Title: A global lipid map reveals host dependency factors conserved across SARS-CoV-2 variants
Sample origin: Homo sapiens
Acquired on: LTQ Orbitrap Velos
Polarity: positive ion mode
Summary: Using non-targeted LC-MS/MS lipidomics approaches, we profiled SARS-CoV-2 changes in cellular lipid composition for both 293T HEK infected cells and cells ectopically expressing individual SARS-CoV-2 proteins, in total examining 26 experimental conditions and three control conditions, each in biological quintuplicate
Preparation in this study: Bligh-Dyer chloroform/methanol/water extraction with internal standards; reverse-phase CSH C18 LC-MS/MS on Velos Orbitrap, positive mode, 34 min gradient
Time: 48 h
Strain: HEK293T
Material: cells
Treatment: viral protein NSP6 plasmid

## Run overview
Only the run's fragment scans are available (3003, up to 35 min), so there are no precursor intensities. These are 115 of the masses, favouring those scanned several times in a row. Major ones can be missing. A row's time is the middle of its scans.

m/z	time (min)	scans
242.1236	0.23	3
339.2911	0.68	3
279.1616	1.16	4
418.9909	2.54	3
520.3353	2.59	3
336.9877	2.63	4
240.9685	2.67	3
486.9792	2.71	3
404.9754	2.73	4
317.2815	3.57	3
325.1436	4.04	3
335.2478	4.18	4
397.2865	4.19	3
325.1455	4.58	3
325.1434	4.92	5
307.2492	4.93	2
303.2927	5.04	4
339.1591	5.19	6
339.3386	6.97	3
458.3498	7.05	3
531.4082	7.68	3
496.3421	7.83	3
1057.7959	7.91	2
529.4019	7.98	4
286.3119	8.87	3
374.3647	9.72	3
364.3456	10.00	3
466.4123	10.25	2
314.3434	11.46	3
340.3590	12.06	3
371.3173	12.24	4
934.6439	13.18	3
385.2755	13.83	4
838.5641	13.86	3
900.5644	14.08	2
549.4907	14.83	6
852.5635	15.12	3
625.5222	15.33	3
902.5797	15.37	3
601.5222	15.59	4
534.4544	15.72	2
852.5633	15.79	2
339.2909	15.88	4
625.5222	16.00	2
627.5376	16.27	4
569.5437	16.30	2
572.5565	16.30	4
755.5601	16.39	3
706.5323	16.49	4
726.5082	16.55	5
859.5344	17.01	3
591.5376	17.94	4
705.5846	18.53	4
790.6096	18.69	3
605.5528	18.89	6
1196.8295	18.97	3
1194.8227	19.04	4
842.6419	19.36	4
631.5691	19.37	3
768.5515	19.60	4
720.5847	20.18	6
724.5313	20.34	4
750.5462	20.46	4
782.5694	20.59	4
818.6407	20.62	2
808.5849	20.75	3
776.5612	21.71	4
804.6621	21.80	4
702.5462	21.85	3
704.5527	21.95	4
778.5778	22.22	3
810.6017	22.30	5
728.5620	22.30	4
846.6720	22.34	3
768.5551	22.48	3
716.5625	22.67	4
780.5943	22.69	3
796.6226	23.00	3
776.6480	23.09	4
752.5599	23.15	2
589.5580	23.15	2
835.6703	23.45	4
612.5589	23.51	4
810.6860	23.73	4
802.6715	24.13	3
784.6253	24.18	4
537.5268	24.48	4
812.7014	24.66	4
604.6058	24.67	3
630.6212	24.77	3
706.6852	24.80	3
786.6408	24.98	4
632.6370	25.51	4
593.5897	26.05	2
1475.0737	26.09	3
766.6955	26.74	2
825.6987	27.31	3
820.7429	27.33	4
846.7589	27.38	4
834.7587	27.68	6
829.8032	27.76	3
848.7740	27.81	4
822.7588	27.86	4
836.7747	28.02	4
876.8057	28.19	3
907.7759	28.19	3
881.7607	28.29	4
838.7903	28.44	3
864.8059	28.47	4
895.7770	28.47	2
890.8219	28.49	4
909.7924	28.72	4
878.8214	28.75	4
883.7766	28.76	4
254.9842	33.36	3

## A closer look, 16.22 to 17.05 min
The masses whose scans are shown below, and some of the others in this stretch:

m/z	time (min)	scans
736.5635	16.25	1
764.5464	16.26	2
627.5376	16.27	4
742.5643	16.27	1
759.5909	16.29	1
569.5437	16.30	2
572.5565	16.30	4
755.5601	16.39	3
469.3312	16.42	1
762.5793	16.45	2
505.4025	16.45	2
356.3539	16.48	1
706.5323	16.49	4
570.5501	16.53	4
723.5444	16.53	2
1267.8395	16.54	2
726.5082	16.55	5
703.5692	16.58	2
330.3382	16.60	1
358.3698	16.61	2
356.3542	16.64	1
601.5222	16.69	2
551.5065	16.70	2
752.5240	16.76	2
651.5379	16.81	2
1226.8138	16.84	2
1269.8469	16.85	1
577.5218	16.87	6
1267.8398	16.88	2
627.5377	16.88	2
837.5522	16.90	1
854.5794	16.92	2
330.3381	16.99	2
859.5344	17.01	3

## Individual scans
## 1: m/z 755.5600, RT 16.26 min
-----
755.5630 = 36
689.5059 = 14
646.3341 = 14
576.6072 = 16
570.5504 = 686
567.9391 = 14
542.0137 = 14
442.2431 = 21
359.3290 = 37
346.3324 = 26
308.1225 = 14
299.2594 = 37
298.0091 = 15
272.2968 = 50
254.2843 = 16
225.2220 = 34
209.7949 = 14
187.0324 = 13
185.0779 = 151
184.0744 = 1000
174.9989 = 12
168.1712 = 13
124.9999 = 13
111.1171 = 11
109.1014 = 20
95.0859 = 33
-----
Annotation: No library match. Formula candidates: C45H75N2O7+, score 0.19.

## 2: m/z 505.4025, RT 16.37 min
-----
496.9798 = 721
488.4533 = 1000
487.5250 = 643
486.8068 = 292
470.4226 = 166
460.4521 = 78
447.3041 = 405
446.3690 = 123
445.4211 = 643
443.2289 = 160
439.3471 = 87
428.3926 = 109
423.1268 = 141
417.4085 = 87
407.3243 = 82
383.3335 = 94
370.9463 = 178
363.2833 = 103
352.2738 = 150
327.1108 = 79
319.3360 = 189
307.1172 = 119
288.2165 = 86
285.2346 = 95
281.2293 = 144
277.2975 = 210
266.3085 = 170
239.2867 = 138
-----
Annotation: Tentative composition C30H53N2O4+. This scan alone may not settle the call. Some main peaks are unassigned, so the spectrum may be mixed.

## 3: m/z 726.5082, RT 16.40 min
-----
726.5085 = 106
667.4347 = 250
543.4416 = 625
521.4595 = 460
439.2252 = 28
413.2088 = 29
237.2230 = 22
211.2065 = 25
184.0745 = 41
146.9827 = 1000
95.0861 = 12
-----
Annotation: C38H74NNaO8P+; most likely C38H74NO8P as [M+Na]+. No structure assigned. Likely class: Glycerophospholipids.
Peak assignments:
  726.5085 C38H74NNaO8P+ precursor
  667.4347 C35H65NaO8P+
  543.4416 C33H60NaO4+
  521.4595 C33H61O4+
  146.9827 C2H5NaO4P+

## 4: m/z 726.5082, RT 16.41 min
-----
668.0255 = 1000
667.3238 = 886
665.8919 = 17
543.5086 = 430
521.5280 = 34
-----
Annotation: Tentative composition C38H74NNaO8P+. This scan alone may not settle the call. Some main peaks are unassigned, so the spectrum may be mixed.

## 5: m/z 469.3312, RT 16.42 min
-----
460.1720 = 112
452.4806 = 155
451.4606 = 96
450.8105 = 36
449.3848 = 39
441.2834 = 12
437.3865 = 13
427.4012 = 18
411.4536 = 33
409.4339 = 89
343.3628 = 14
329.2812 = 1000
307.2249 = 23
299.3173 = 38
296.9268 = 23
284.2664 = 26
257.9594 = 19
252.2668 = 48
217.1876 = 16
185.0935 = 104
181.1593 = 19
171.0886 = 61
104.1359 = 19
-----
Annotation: Tentative composition C28H46NaO4+. This scan alone may not settle the call.

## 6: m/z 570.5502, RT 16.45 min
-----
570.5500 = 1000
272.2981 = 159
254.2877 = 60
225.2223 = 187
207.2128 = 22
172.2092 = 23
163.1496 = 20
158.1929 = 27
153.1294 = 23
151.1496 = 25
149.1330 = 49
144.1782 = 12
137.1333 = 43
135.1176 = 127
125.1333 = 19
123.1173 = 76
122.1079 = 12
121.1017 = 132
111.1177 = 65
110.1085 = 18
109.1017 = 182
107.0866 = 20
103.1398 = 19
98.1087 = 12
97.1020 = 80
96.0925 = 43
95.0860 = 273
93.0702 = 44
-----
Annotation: Tentative composition C35H72NO4+. This scan alone may not settle the call.
Peak assignments:
  570.5500 C35H72NO4+ precursor
  225.2223 C15H29O+
  207.2128 C15H27+
  163.1496 C12H19+
  151.1496 C11H19+
  149.1330 C11H17+
  137.1333 C10H17+
  135.1176 C10H15+
  125.1333 C9H17+
  123.1173 C9H15+
  121.1017 C9H13+
  111.1177 C8H15+
  109.1017 C8H13+
  107.0866 C8H11+
  97.1020 C7H13+
  95.0860 C7H11+
  93.0702 C7H9+

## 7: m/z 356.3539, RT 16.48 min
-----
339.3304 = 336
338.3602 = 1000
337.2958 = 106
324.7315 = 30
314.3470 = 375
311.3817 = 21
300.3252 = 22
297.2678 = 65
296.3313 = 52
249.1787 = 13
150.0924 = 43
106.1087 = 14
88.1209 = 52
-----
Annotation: Ion formula C22H46NO2+; adduct and structure open. Some main peaks are unassigned, so the spectrum may be mixed.

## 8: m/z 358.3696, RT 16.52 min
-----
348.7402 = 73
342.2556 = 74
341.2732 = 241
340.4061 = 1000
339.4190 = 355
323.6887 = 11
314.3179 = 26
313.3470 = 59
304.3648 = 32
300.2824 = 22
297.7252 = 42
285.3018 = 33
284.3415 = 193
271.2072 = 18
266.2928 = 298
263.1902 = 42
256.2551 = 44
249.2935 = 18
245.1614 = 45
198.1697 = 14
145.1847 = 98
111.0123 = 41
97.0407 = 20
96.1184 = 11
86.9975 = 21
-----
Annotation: Tentative composition C22H48NO2+. Some main peaks are unassigned, so the spectrum may be mixed.

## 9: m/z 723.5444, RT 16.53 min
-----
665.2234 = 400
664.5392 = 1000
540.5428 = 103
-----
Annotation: Ion formula C39H77N2NaO6P+; adduct and structure open. This scan alone may not settle the call.

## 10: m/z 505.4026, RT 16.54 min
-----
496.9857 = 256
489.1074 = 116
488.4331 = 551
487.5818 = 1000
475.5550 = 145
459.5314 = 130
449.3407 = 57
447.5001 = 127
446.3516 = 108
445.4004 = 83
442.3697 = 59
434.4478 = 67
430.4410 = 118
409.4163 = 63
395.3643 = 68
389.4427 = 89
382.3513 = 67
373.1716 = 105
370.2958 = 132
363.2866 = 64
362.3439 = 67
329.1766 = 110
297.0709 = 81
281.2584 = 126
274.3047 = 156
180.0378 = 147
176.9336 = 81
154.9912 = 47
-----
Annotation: Tentative composition C30H53N2O4+. This scan alone may not settle the call.

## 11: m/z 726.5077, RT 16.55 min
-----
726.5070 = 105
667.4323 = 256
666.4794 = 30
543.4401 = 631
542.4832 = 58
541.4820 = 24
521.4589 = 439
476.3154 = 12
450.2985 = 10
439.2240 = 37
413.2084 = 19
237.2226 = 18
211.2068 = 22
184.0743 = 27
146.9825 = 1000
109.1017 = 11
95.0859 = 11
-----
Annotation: C38H74NNaO8P+; most likely C38H74NO8P as [M+Na]+. No structure assigned. Likely class: Glycerophospholipids.
Peak assignments:
  726.5070 C38H74NNaO8P+ precursor
  667.4323 C35H65NaO8P+
  543.4401 C33H60NaO4+
  146.9825 C2H5NaO4P+

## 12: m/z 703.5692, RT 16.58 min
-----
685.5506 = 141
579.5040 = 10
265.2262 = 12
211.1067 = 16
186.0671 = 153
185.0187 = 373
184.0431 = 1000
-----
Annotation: Tentative composition C47H75O4+. This scan alone may not settle the call. Some main peaks are unassigned, so the spectrum may be mixed.

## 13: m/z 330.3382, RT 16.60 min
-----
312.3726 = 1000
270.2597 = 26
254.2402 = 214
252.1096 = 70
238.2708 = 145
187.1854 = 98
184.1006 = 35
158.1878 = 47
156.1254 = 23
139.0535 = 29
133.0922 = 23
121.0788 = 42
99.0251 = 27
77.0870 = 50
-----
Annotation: Tentative composition C20H44NO2+. Some main peaks are unassigned, so the spectrum may be mixed.

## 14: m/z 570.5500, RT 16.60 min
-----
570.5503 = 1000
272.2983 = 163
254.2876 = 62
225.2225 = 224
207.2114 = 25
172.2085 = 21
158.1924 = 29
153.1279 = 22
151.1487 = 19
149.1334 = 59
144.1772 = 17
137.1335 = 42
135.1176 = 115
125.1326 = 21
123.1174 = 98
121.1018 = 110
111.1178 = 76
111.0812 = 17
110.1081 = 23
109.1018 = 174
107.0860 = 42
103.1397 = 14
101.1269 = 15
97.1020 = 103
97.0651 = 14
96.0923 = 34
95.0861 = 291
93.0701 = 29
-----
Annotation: Tentative composition C35H72NO4+. This scan alone may not settle the call.
Peak assignments:
  570.5503 C35H72NO4+ precursor
  225.2225 C15H29O+
  207.2114 C15H27+
  153.1279 C10H17O+
  151.1487 C11H19+
  149.1334 C11H17+
  137.1335 C10H17+
  135.1176 C10H15+
  125.1326 C9H17+
  123.1174 C9H15+
  121.1018 C9H13+
  111.1178 C8H15+
  111.0812 C7H11O+
  109.1018 C8H13+
  107.0860 C8H11+
  97.1020 C7H13+
  97.0651 C6H9O+
  95.0861 C7H11+
  93.0701 C7H9+

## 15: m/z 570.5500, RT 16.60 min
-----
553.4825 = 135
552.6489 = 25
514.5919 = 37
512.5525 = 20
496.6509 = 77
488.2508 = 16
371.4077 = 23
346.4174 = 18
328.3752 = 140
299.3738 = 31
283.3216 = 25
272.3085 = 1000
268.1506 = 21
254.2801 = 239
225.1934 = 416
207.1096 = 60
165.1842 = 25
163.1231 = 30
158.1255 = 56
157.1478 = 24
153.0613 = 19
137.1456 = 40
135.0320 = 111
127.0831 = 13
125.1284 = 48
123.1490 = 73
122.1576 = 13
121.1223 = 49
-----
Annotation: Tentative composition C35H72NO4+. This scan alone may not settle the call. Some main peaks are unassigned, so the spectrum may be mixed.

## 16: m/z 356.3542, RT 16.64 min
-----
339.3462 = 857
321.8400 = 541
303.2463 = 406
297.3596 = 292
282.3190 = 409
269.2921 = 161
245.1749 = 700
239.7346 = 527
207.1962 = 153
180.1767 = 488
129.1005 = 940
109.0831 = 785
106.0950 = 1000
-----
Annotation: Ion formula C22H46NO2+; adduct and structure open. Some main peaks are unassigned, so the spectrum may be mixed.

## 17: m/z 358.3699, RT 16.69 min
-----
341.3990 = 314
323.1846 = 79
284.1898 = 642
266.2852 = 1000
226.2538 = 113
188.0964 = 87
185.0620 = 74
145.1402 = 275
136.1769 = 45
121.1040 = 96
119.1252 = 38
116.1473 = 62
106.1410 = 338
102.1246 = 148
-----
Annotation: Tentative composition C22H48NO2+.

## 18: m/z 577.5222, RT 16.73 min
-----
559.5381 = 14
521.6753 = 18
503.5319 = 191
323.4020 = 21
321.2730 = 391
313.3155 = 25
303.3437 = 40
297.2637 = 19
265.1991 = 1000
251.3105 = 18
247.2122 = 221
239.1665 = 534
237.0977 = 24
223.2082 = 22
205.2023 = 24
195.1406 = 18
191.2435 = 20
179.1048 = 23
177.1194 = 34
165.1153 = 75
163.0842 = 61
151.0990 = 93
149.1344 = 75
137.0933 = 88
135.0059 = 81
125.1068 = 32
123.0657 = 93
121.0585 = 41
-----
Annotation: Tentative composition C37H69O4+. Some main peaks are unassigned, so the spectrum may be mixed.

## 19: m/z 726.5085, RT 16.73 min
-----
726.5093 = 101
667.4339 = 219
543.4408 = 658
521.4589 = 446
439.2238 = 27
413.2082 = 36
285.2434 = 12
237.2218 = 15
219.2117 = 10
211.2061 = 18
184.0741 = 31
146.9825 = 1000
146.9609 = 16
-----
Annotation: C38H74NNaO8P+; most likely C38H74NO8P as [M+Na]+. No structure assigned. Likely class: Glycerophospholipids.
Peak assignments:
  726.5093 C38H74NNaO8P+ precursor
  667.4339 C35H65NaO8P+
  543.4408 C33H60NaO4+
  146.9825 C2H5NaO4P+

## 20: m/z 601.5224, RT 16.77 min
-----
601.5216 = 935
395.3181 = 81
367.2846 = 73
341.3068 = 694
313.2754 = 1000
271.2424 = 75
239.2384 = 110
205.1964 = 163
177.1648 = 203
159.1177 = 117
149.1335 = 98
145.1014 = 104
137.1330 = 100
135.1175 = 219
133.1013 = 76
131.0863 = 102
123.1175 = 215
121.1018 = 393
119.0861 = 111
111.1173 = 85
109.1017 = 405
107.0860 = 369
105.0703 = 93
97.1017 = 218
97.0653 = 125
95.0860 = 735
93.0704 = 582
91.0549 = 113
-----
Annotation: Tentative composition C39H69O4+.
Peak assignments:
  601.5216 C39H69O4+ precursor
  395.3181 C24H43O4+
  341.3068 C21H41O3+
  313.2754 C19H37O3+
  239.2384 C16H31O+
  205.1964 C15H25+
  177.1648 C13H21+
  159.1177 C12H15+
  149.1335 C11H17+
  145.1014 C11H13+
  137.1330 C10H17+
  135.1175 C10H15+
  133.1013 C10H13+
  131.0863 C10H11+
  123.1175 C9H15+
  121.1018 C9H13+
  119.0861 C9H11+
  111.1173 C8H15+
  109.1017 C8H13+
  107.0860 C8H11+
  105.0703 C8H9+
  97.1017 C7H13+
  97.0653 C6H9O+
  95.0860 C7H11+
  93.0704 C7H9+
  91.0549 C7H7+

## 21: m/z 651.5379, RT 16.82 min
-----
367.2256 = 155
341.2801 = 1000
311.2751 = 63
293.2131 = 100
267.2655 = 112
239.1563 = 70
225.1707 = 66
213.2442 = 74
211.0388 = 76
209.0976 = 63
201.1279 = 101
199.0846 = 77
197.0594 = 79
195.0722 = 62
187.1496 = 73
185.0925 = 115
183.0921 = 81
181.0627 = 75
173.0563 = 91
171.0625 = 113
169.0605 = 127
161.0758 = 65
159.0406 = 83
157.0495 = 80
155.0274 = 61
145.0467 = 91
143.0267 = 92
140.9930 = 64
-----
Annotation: Tentative composition C43H71O4+. This scan alone may not settle the call. Some main peaks are unassigned, so the spectrum may be mixed.

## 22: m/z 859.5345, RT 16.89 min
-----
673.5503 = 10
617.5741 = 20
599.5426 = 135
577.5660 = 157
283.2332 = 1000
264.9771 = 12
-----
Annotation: Tentative composition C43H81NaO13P+. This scan alone may not settle the call. Some main peaks are unassigned, so the spectrum may be mixed.

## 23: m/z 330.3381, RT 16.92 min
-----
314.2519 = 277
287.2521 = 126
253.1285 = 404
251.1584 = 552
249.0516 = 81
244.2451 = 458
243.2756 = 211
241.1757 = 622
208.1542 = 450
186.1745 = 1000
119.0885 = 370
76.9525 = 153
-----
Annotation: Tentative composition C20H44NO2+. Some main peaks are unassigned, so the spectrum may be mixed.

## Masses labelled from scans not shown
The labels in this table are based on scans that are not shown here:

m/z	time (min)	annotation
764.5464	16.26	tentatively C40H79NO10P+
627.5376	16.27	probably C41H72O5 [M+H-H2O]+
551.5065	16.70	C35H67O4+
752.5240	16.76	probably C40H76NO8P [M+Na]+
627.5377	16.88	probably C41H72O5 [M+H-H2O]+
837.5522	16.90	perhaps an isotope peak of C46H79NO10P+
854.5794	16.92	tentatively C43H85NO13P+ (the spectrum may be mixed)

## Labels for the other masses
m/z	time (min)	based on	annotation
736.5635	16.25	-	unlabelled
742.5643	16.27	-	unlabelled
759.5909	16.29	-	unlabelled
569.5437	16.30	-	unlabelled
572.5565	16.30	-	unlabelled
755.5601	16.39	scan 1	unlabelled
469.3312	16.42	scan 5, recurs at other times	tentatively C28H46NaO4+ (perhaps background, or a peak's tail)
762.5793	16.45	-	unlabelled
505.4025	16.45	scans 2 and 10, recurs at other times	tentatively C30H53N2O4+ (the spectrum may be mixed) (perhaps background, or a peak's tail)
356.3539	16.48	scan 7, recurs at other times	probably C22H46NO2+ (the spectrum may be mixed) (perhaps background, or a peak's tail)
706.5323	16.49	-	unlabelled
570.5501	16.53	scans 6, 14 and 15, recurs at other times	tentatively C35H72NO4+ (perhaps background, or a peak's tail)
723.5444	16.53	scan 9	probably C39H77N2NaO6P+
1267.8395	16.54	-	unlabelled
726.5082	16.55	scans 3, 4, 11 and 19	probably C38H74NO8P [M+Na]+
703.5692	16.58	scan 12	tentatively C47H75O4+ (the spectrum may be mixed)
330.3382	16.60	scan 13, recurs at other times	tentatively C20H44NO2+ (the spectrum may be mixed) (perhaps background, or a peak's tail)
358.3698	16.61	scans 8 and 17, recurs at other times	tentatively C22H48NO2+ (the spectrum may be mixed) (perhaps background, or a peak's tail)
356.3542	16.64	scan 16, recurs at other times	probably C22H46NO2+ (the spectrum may be mixed) (perhaps background, or a peak's tail)
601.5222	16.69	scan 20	tentatively C39H69O4+
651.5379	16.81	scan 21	tentatively C43H71O4+ (the spectrum may be mixed)
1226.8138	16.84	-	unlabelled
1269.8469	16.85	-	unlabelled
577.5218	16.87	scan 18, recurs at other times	tentatively C37H69O4+ (the spectrum may be mixed) (perhaps background, or a peak's tail)
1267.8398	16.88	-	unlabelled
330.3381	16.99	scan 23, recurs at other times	tentatively C20H44NO2+ (the spectrum may be mixed) (perhaps background, or a peak's tail)
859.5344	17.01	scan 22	tentatively C43H81NaO13P+ (the spectrum may be mixed)